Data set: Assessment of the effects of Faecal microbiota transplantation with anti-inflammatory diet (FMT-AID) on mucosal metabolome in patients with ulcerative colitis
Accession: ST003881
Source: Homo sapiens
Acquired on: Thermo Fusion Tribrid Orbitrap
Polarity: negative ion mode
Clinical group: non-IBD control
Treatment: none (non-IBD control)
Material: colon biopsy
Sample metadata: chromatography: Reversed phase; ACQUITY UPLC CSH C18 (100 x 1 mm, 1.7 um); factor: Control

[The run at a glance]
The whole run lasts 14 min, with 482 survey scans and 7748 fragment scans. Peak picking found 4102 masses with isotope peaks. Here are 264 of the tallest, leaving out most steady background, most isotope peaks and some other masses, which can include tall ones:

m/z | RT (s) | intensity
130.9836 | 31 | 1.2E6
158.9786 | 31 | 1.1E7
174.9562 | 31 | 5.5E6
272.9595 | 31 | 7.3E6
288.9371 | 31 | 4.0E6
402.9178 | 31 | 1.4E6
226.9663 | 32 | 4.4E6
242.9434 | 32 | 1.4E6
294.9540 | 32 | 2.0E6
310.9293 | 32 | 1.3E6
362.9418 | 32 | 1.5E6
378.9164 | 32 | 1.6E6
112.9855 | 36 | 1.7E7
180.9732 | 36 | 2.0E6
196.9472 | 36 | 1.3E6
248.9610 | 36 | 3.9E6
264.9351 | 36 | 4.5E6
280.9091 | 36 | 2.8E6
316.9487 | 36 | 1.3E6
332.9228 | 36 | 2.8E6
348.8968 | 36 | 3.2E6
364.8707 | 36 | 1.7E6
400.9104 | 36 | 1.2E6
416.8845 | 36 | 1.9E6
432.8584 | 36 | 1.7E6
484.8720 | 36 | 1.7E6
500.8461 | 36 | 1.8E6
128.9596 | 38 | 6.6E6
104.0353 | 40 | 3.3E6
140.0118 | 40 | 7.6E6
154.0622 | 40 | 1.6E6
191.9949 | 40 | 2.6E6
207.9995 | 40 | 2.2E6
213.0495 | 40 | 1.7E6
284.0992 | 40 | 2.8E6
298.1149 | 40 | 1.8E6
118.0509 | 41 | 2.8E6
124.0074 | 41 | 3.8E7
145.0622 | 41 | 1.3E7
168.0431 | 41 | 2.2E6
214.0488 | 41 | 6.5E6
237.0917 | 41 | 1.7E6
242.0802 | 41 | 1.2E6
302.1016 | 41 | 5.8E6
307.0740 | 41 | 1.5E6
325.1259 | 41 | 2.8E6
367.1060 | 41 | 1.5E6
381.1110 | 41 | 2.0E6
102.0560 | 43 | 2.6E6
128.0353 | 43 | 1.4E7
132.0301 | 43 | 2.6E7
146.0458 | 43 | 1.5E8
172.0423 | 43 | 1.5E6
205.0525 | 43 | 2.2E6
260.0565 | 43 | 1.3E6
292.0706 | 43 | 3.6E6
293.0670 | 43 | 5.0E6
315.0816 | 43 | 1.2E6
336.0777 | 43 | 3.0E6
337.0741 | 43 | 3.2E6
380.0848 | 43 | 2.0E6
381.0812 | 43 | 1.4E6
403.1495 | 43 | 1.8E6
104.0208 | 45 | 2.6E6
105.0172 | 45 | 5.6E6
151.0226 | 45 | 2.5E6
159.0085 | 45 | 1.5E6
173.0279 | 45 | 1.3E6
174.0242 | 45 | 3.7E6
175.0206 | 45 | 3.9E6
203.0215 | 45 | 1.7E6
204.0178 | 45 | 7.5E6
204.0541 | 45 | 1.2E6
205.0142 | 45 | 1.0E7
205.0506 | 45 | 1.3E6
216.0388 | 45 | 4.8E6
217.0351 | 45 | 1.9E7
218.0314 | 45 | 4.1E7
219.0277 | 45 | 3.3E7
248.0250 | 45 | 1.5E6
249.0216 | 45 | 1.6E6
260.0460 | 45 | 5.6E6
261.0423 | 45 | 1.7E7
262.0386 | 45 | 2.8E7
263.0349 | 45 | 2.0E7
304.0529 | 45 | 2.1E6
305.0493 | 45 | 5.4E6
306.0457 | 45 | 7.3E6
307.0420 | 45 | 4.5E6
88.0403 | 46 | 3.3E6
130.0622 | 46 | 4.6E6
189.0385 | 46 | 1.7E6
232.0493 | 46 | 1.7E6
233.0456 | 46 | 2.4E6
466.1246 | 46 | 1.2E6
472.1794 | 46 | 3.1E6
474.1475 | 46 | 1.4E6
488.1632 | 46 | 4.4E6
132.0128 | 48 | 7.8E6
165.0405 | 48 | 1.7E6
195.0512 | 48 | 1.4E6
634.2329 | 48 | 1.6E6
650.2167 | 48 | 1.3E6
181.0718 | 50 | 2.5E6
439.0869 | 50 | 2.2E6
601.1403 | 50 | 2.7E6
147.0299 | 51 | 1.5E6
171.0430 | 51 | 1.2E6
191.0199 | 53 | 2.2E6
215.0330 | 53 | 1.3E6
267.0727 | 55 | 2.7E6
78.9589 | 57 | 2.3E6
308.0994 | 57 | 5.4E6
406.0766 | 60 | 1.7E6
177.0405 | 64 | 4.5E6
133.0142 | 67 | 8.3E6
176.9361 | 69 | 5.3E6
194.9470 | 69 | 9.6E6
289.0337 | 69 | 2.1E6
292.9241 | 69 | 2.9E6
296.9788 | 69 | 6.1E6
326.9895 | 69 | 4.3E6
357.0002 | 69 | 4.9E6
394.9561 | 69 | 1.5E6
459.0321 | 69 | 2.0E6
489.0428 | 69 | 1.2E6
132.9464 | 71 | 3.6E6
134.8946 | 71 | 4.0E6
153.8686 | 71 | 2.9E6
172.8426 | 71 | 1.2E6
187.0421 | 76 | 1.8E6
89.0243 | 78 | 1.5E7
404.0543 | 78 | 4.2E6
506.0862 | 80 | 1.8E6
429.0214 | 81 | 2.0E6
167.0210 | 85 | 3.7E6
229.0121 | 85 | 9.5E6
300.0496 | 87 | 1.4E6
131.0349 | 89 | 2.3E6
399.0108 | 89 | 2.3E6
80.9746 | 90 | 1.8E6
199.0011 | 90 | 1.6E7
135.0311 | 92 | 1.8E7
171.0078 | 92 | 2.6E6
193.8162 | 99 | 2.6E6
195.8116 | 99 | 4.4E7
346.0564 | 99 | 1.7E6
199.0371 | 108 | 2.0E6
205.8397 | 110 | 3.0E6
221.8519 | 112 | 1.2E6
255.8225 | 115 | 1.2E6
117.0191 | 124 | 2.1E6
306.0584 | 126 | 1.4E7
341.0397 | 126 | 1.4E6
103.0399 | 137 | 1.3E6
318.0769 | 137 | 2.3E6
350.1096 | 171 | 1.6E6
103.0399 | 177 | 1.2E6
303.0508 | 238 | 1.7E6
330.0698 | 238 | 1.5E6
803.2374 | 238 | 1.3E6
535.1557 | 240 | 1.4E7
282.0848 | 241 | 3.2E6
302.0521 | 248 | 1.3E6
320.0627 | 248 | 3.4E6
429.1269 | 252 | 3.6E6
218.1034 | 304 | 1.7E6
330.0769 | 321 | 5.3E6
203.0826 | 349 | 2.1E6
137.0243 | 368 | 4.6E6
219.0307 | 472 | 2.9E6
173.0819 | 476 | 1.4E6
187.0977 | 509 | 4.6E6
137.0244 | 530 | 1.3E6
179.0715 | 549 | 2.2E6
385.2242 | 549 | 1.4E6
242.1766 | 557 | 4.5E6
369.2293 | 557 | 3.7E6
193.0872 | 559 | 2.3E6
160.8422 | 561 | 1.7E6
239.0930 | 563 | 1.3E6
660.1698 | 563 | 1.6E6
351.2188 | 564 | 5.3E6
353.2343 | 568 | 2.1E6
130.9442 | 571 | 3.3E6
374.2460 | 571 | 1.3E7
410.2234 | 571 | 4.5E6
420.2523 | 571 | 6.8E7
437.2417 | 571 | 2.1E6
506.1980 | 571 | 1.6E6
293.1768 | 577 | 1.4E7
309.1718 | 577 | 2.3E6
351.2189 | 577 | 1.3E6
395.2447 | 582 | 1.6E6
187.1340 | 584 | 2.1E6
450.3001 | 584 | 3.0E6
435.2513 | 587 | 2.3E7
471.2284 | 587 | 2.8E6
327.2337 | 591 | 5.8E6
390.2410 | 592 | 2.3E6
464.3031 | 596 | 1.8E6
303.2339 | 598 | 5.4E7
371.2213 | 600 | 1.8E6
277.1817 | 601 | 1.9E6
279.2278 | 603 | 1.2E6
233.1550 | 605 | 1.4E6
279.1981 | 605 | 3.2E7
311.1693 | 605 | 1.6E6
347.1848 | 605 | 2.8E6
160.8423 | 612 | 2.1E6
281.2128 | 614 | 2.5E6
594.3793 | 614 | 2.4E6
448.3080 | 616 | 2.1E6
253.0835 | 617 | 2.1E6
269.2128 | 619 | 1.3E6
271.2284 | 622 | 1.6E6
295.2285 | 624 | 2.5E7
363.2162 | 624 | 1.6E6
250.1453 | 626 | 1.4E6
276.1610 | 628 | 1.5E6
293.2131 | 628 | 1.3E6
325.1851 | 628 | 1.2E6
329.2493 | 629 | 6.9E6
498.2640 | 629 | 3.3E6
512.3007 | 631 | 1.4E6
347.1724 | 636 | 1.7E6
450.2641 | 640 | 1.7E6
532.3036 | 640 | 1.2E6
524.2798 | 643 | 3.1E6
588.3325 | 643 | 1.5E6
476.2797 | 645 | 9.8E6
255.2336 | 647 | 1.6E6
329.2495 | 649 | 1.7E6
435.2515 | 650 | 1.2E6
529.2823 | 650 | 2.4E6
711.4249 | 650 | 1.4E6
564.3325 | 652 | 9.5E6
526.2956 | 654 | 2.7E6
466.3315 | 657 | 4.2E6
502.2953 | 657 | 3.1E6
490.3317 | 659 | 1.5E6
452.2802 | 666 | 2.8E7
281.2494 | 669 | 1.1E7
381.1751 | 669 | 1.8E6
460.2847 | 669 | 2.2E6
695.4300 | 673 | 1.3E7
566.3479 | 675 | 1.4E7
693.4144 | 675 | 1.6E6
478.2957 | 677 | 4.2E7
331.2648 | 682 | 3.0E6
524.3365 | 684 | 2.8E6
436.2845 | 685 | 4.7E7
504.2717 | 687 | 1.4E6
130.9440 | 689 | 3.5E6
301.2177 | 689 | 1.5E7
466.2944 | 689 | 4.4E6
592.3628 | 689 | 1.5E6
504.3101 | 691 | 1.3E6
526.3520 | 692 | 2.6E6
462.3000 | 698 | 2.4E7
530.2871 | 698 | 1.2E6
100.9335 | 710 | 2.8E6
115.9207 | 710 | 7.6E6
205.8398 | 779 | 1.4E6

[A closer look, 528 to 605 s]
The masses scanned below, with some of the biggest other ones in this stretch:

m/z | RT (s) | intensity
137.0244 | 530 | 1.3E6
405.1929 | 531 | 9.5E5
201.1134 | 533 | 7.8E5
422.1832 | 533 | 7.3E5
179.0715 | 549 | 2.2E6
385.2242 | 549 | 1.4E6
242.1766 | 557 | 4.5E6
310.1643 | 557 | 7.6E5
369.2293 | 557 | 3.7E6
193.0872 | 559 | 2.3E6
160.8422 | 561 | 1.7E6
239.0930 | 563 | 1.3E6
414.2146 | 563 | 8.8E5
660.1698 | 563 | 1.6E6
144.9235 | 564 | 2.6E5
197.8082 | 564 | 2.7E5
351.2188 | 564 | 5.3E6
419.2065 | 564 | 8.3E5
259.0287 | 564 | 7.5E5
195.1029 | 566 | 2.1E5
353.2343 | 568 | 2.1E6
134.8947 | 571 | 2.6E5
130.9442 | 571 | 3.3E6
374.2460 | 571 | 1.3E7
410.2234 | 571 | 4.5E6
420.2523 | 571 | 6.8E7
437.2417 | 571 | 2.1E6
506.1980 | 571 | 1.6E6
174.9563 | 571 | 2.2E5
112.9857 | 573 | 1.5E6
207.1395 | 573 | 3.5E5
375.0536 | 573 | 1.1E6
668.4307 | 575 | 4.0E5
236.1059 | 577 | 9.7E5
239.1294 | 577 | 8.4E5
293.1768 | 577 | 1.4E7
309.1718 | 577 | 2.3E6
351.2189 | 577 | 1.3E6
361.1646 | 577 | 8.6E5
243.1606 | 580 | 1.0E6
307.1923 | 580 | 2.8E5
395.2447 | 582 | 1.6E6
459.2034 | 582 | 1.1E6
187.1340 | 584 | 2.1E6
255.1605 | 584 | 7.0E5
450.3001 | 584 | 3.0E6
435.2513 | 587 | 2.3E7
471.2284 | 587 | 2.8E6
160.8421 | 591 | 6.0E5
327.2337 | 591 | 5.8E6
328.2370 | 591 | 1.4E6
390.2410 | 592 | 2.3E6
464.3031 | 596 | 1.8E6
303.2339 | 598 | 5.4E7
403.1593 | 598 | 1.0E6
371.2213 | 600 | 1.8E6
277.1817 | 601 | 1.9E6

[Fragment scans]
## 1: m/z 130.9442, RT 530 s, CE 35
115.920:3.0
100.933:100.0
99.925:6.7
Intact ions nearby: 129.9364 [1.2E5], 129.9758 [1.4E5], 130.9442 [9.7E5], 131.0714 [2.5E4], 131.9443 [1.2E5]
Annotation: Likely inorganic or metal-containing ion. Estimated probability 0.80.

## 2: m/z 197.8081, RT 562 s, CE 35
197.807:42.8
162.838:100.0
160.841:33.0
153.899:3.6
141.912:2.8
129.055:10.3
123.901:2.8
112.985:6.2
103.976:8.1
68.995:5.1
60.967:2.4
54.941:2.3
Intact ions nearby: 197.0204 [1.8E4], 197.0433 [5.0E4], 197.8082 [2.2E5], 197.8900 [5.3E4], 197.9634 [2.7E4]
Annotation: Likely inorganic or metal-containing ion. A better scan would help confirm this. Estimated probability 0.77.

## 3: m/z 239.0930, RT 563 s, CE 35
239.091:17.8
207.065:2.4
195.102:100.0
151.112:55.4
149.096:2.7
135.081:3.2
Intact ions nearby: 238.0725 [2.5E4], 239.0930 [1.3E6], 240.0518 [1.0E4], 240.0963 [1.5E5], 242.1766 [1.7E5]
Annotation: CMPF, C12H16O5, [M-H]-, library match (level 2). SMILES c1(C(=O)O)c(CCC(=O)O)oc(CCC)c1C. (Lipids and lipid-like molecules / Fatty Acyls).
Peak assignments: 239.091: C12H15O5- precursor; 195.102: C11H15O3- (loss of CO2); 151.112: C10H15O- (loss of C2O4); 149.096: C10H13O- (loss of C2H2O4); 135.081: C9H11O-

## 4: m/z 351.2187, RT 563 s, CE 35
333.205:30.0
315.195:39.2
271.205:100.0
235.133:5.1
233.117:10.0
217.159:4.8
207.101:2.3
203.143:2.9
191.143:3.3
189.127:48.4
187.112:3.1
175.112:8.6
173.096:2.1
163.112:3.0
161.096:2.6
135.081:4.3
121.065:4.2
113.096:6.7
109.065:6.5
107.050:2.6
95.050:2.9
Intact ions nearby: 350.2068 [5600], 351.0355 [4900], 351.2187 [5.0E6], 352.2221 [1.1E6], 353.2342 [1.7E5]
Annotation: Prostaglandin E2, C20H32O5, [M-H]-, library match (level 2). SMILES C(C=CCC1C(=O)CC(O)C1C=CC(O)CCCCC)CCC(=O)O Alternative with the same formula: prostaglandin h2 (CCCCCC(O)C=CC1C2CC(OO2)C1CC=CCCCC(=O)O). (Lipids and lipid-like molecules / Fatty Acyls).
Peak assignments: 333.205: C20H29O4- (loss of H2O); 315.195: C20H27O3- (loss of 2 H2O); 271.205: C19H27O- (loss of CH4O4); 235.133: C14H19O3-; 233.117: C14H17O3-; 217.159: C15H21O-; 207.101: C12H15O3-; 203.143: C14H19O-; 191.143: C13H19O-; 189.127: C13H17O-; 187.112: C13H15O-; 175.112: C12H15O-; 173.096: C12H13O-; 163.112: C11H15O-; 161.096: C11H13O-; 135.081: C9H11O-; 121.065: C8H9O-; 113.096: C7H13O-; 109.065: C7H9O-; 107.050: C7H7O-; 95.050: C6H7O-

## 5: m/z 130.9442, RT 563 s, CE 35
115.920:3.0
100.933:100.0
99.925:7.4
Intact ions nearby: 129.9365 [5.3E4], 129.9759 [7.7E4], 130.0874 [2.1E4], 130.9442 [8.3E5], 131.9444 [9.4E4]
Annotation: Likely inorganic or metal-containing ion. Estimated probability 0.80.

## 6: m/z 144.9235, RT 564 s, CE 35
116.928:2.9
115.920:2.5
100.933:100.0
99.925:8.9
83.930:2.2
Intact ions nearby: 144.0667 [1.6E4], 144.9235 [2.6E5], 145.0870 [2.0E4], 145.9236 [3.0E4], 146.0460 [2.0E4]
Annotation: Likely inorganic or metal-containing ion. Estimated probability 0.80.

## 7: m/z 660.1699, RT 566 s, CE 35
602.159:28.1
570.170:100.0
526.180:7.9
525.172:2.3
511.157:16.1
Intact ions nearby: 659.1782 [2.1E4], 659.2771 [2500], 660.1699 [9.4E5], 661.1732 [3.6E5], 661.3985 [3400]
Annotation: Candidate ion formulas, none certain: C27H35NO16P- 0.39.

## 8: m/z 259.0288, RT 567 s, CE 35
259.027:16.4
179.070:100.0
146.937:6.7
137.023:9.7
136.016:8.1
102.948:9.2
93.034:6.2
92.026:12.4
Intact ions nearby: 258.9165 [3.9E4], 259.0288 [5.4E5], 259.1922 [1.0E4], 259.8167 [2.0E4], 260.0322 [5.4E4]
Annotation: Likely propyl 4-hydroxybenzoate sulfate, CCCOC(=O)c1ccc(OS(=O)(=O)O)cc1 (C10H12O6S, [M-H]-). Estimated probability 0.76. Class: Benzene and substituted derivatives.
Peak assignments: 259.027: C10H11O6S- precursor; 179.070: C10H11O3- (loss of SO3); 137.023: C7H5O3-; 93.034: C6H5O-; 92.026: C6H4O-•
Chance of each structure for C10H12O6S [M-H]-: propyl 4-hydroxybenzoate sulfate, CCCOC(=O)c1ccc(OS(=O)(=O)O)cc1 (0.76); none of these (0.24)

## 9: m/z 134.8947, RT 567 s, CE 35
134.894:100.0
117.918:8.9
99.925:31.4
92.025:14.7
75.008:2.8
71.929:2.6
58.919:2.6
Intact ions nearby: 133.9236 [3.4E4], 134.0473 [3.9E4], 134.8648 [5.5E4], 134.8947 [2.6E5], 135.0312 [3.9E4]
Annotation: Likely inorganic or metal-containing ion. Estimated probability 0.80.

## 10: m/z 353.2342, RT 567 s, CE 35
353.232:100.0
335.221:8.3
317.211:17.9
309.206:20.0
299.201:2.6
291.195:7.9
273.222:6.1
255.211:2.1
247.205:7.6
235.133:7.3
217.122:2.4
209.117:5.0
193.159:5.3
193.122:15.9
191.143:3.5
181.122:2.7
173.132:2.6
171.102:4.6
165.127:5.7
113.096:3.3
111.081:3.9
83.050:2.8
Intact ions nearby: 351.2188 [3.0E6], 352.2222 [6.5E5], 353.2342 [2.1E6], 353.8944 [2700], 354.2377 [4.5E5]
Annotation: Putatively dinoprost (C20H34O5, [M-H]-): CCCCCC(O)C=CC1C(O)CC(O)C1CC=CCCCC(=O)O. (Fatty Acyls).
Peak assignments: 353.232: C20H33O5- precursor; 335.221: C20H31O4- (loss of H2O); 317.211: C20H29O3- (loss of 2 H2O); 309.206: C18H29O4- (loss of C2H4O); 299.201: C20H27O2- (loss of 3 H2O); 291.195: C18H27O3- (loss of C2H6O2); 273.222: C19H29O- (loss of CH4O4); 255.211: C19H27-; 247.205: C17H27O-; 235.133: C14H19O3-; 209.117: C12H17O3-; 193.159: C13H21O-; 193.122: C12H17O2-; 191.143: C13H19O-; 181.122: C11H17O2-; 173.132: C13H17-; 171.102: C9H15O3-; 165.127: C11H17O-; 113.096: C7H13O-; 111.081: C7H11O-; 83.050: C5H7O-

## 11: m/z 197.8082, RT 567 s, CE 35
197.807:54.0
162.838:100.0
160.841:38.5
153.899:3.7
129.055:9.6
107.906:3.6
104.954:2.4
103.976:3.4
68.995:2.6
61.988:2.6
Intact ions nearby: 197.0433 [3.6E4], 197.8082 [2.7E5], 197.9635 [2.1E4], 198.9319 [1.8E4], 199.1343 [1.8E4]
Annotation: Likely inorganic or metal-containing ion. A better scan would help confirm this. Estimated probability 0.78.

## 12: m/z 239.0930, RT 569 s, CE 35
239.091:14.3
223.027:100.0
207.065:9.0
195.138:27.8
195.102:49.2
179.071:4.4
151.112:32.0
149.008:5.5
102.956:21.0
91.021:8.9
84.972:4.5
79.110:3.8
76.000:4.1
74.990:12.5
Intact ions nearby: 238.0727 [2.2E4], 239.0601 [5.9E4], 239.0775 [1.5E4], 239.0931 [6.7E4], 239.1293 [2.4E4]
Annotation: Ion formula C12H15O5-; adduct and structure open. A better scan would help confirm this. Some main peaks are unassigned, so the spectrum may be mixed. The spectrum may be mixed.

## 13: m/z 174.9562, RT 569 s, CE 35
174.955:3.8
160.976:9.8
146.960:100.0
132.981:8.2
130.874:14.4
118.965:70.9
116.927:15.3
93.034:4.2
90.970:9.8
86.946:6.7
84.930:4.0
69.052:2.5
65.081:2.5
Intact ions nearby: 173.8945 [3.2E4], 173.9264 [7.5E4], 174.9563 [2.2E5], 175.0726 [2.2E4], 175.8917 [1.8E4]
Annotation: Probably not a sample metabolite as such: calcium adduct ion, CaC3H3O6-. Estimated probability 0.89.

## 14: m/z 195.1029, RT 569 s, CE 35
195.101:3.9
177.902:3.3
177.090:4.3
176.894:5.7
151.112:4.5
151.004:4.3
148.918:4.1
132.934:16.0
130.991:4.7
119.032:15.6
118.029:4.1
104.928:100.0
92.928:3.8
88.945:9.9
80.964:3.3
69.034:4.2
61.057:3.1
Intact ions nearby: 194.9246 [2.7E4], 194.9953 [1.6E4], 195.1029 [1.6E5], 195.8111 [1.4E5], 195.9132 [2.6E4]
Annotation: Ion formula probably C11H15O3-. Some main peaks are unassigned, so the spectrum may be mixed. The spectrum may be mixed.

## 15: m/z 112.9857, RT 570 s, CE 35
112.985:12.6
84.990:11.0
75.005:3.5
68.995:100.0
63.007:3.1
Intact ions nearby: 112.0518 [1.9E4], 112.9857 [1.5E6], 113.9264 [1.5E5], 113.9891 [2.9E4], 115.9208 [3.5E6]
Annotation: C2F3O2-; most likely C2HF3O2 as [M-H]-. No structure assigned. Estimated probability 0.98.
Peak assignments: 112.985: C2F3O2- precursor; 84.990: CF3O- (loss of CO); 68.995: CF3- (loss of CO2)
Chance of each structure for C2HF3O2 [M-H]-: Trifluoroacetic acid, O=C(O)C(F)(F)F (0.49); 2,2-difluoro-2-hydroxyacetyl fluoride, O=C(F)C(O)(F)F (0.18); difluoromethyl carbonofluoridate, O=C(F)OC(F)F (0.04); none of these (0.29)

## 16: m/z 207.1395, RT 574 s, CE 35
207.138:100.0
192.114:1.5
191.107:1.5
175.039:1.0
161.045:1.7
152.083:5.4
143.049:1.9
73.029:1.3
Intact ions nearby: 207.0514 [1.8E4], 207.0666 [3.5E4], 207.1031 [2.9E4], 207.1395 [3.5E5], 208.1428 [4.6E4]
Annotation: C13H19O2-; most likely C13H20O2 as [M-H]-. No structure assigned. Estimated probability 0.95.
Peak assignments: 207.138: C13H19O2- precursor; 192.114: C12H16O2-•; 191.107: C12H15O2- (loss of CH4); 152.083: C9H12O2-•; 73.029: C3H5O2-

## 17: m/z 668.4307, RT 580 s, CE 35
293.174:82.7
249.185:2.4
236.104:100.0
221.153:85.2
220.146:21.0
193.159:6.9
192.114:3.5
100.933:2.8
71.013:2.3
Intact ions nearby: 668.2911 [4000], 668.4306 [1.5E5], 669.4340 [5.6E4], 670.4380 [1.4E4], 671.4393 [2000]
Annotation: C36H63NO8P- fits the precursor's mass; [M-H]- of C36H64NO8P. Structure not assigned.
Peak assignments: 293.174: C17H25O4-; 236.104: C9H19NO4P-; 221.153: C14H21O2-; 193.159: C13H21O-

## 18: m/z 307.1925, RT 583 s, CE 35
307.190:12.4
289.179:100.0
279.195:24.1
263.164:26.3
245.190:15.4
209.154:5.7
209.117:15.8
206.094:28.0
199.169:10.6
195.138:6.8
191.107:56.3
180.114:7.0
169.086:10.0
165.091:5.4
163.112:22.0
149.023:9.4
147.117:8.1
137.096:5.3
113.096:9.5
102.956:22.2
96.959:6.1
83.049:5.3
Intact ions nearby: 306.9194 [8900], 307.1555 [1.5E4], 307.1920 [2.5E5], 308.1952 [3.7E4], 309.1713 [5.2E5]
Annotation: C18H27O4-; most likely C18H28O4 as [M-H]-. No structure assigned. Estimated probability 0.97.
Peak assignments: 307.190: C18H27O4- precursor; 289.179: C18H25O3- (loss of H2O); 279.195: C17H27O3- (loss of CO); 263.164: C16H23O3- (loss of C2H4O); 245.190: C17H25O- (loss of CH2O3); 209.154: C13H21O2- (loss of C5H6O2); 209.117: C12H17O3- (loss of C6H10O); 206.094: C12H14O3-•; 199.169: C12H23O2-; 195.138: C12H19O2-; 191.107: C12H15O2-; 169.086: C9H13O3-; 165.091: C10H13O2-; 163.112: C11H15O-; 149.023: C8H5O3-; 147.117: C11H15-; 137.096: C9H13O-; 113.096: C7H13O-; 83.049: C5H7O-

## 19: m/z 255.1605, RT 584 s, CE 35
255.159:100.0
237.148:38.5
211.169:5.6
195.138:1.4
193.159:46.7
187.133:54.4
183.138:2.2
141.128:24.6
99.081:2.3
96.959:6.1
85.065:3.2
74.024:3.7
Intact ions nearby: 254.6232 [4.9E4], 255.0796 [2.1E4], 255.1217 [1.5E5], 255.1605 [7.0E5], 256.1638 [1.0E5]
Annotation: C14H23O4-; most likely C14H24O4 as [M-H]-. No structure assigned. Estimated probability 0.99. Class: Fatty Acyls.
Peak assignments: 255.159: C14H23O4- precursor; 237.148: C14H21O3- (loss of H2O); 211.169: C13H23O2- (loss of CO2); 193.159: C13H21O- (loss of CH2O3); 187.133: C10H19O3- (loss of C4H4O); 183.138: C11H19O2- (loss of C3H4O2); 141.128: C9H17O-; 99.081: C6H11O-; 85.065: C5H9O-

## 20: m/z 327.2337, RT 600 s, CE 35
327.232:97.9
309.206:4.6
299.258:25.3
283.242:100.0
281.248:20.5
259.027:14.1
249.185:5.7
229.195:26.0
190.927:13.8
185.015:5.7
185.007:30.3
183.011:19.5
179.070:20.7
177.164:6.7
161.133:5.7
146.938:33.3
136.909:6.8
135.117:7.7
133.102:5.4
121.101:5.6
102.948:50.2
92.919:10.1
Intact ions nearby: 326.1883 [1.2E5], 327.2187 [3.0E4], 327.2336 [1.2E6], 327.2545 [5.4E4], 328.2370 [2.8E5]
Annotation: A weak lead: FA 22:6, C22H32O2, [M-H]-.

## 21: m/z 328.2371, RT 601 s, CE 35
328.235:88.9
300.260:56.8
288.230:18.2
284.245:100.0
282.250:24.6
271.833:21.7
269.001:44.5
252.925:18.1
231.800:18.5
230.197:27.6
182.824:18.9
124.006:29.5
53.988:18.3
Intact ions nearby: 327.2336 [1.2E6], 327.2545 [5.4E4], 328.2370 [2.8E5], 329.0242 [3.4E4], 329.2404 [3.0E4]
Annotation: Ion formula C22H31O2-; adduct and structure open. The selected precursor is its M+1 isotope peak.

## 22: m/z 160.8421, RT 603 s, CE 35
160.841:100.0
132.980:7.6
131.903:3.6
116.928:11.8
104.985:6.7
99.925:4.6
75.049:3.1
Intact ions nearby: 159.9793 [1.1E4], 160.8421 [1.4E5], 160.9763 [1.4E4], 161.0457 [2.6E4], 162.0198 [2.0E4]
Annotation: Likely inorganic or metal-containing ion. Estimated probability 0.80.

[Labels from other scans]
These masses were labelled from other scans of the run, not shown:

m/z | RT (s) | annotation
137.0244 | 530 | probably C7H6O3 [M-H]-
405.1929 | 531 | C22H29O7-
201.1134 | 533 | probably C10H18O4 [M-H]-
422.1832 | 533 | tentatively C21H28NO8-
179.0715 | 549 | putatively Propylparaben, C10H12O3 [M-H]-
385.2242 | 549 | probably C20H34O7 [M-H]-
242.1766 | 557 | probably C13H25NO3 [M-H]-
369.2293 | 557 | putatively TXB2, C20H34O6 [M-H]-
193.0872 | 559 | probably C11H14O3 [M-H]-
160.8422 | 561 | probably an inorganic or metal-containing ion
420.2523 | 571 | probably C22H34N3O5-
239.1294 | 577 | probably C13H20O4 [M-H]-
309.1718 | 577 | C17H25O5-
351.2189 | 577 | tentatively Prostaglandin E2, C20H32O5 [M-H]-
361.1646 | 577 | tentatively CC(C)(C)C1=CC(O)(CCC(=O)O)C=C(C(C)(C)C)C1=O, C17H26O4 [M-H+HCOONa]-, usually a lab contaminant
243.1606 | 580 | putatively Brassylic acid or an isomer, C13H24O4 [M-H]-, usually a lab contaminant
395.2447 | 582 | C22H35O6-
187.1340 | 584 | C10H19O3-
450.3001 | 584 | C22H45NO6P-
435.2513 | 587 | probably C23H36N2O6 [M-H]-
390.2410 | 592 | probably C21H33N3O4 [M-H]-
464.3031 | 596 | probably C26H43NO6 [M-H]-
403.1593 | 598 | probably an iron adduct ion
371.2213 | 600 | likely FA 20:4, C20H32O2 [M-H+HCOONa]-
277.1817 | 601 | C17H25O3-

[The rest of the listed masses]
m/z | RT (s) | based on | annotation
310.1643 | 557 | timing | probably [M-H+HCOONa]- of the molecule that gives 242.1766 (C13H25NO3)
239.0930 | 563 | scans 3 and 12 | putatively CMPF, C12H16O5 [M-H]-
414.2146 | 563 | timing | probably [M+NO3]- of the molecule that gives 351.2188 (putatively Prostaglandin E2 or an isomer)
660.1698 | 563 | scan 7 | unlabelled
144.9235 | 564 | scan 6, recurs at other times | probably an inorganic or metal-containing ion (perhaps background, or a peak's tail)
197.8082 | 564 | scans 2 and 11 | probably an inorganic or metal-containing ion
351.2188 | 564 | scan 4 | putatively Prostaglandin E2 or an isomer, C20H32O5 [M-H]-
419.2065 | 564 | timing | probably [M-H+HCOONa]- of the molecule that gives 351.2188 (putatively Prostaglandin E2 or an isomer)
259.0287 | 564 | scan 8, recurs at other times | likely propyl 4-hydroxybenzoate sulfate, C10H12O6S [M-H]- (perhaps background, or a peak's tail)
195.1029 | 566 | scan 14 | tentatively C11H15O3- (the spectrum may be mixed)
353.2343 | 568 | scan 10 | putatively dinoprost, C20H34O5 [M-H]-
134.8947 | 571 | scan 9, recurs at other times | probably an inorganic or metal-containing ion (perhaps background, or a peak's tail)
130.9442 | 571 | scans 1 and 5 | probably an inorganic or metal-containing ion
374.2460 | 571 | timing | probably [M-H]- of the molecule that gives 420.2523 (C21H33N3O3)
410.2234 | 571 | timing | probably [M+Cl]- of the molecule that gives 420.2523 (C21H33N3O3)
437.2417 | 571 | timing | probably [M+NO3]- of the molecule that gives 420.2523 (C21H33N3O3)
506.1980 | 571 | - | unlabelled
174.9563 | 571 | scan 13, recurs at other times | probably a calcium adduct ion (perhaps background, or a peak's tail)
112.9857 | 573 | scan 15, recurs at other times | probably C2HF3O2 [M-H]- (perhaps background, or a peak's tail)
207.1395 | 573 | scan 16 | probably C13H20O2 [M-H]-
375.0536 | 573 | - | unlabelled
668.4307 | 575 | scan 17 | probably C36H64NO8P [M-H]-
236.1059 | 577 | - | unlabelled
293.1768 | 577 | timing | probably [M-H]- of the molecule that gives 361.1646 (tentatively CC(C)(C)C1=CC(O)(CCC(=O)O)C=C(C(C)(C)C)C1=O), usually a lab contaminant
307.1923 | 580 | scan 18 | probably C18H28O4 [M-H]-
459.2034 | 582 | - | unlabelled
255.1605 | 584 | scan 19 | probably C14H24O4 [M-H]-
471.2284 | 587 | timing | probably [M+Cl]- of the molecule that gives 435.2513 (C23H36N2O6)
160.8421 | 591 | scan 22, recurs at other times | probably an inorganic or metal-containing ion (perhaps background, or a peak's tail)
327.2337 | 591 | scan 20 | tentatively FA 22:6, C22H32O2 [M-H]-
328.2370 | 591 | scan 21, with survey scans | probably an isotope peak of 327.2337
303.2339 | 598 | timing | probably [M-H]- of the molecule that gives 371.2213 (likely FA 20:4)

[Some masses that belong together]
- At 557 s, 2 masses probably come from one molecule, C13H25NO3: 242.1766 [M-H]- and 310.1643 [M-H+HCOONa]-.
- At 564 s, 3 masses probably come from one molecule, putatively Prostaglandin E2 or an isomer (C20H32O5): 351.2188 [M-H]-, 414.2146 [M+NO3]- and 419.2065 [M-H+HCOONa]-.
- At 571 s, 4 masses probably come from one molecule, C21H33N3O3: 420.2523 [M+HCOO]-, 374.2460 [M-H]-, 410.2234 [M+Cl]- and 437.2417 [M+NO3]-.
- At 577 s, 2 masses probably come from one molecule, tentatively CC(C)(C)C1=CC(O)(CCC(=O)O)C=C(C(C)(C)C)C1=O (C17H26O4), usually a lab contaminant: 361.1646 [M-H+HCOONa]- and 293.1768 [M-H]-.
- At 587 s, 2 masses probably come from one molecule, C23H36N2O6: 435.2513 [M-H]- and 471.2284 [M+Cl]-.
- At 600 s, 2 masses probably come from one molecule, likely FA 20:4 (C20H32O2): 371.2213 [M-H+HCOONa]- and 303.2339 [M-H]-.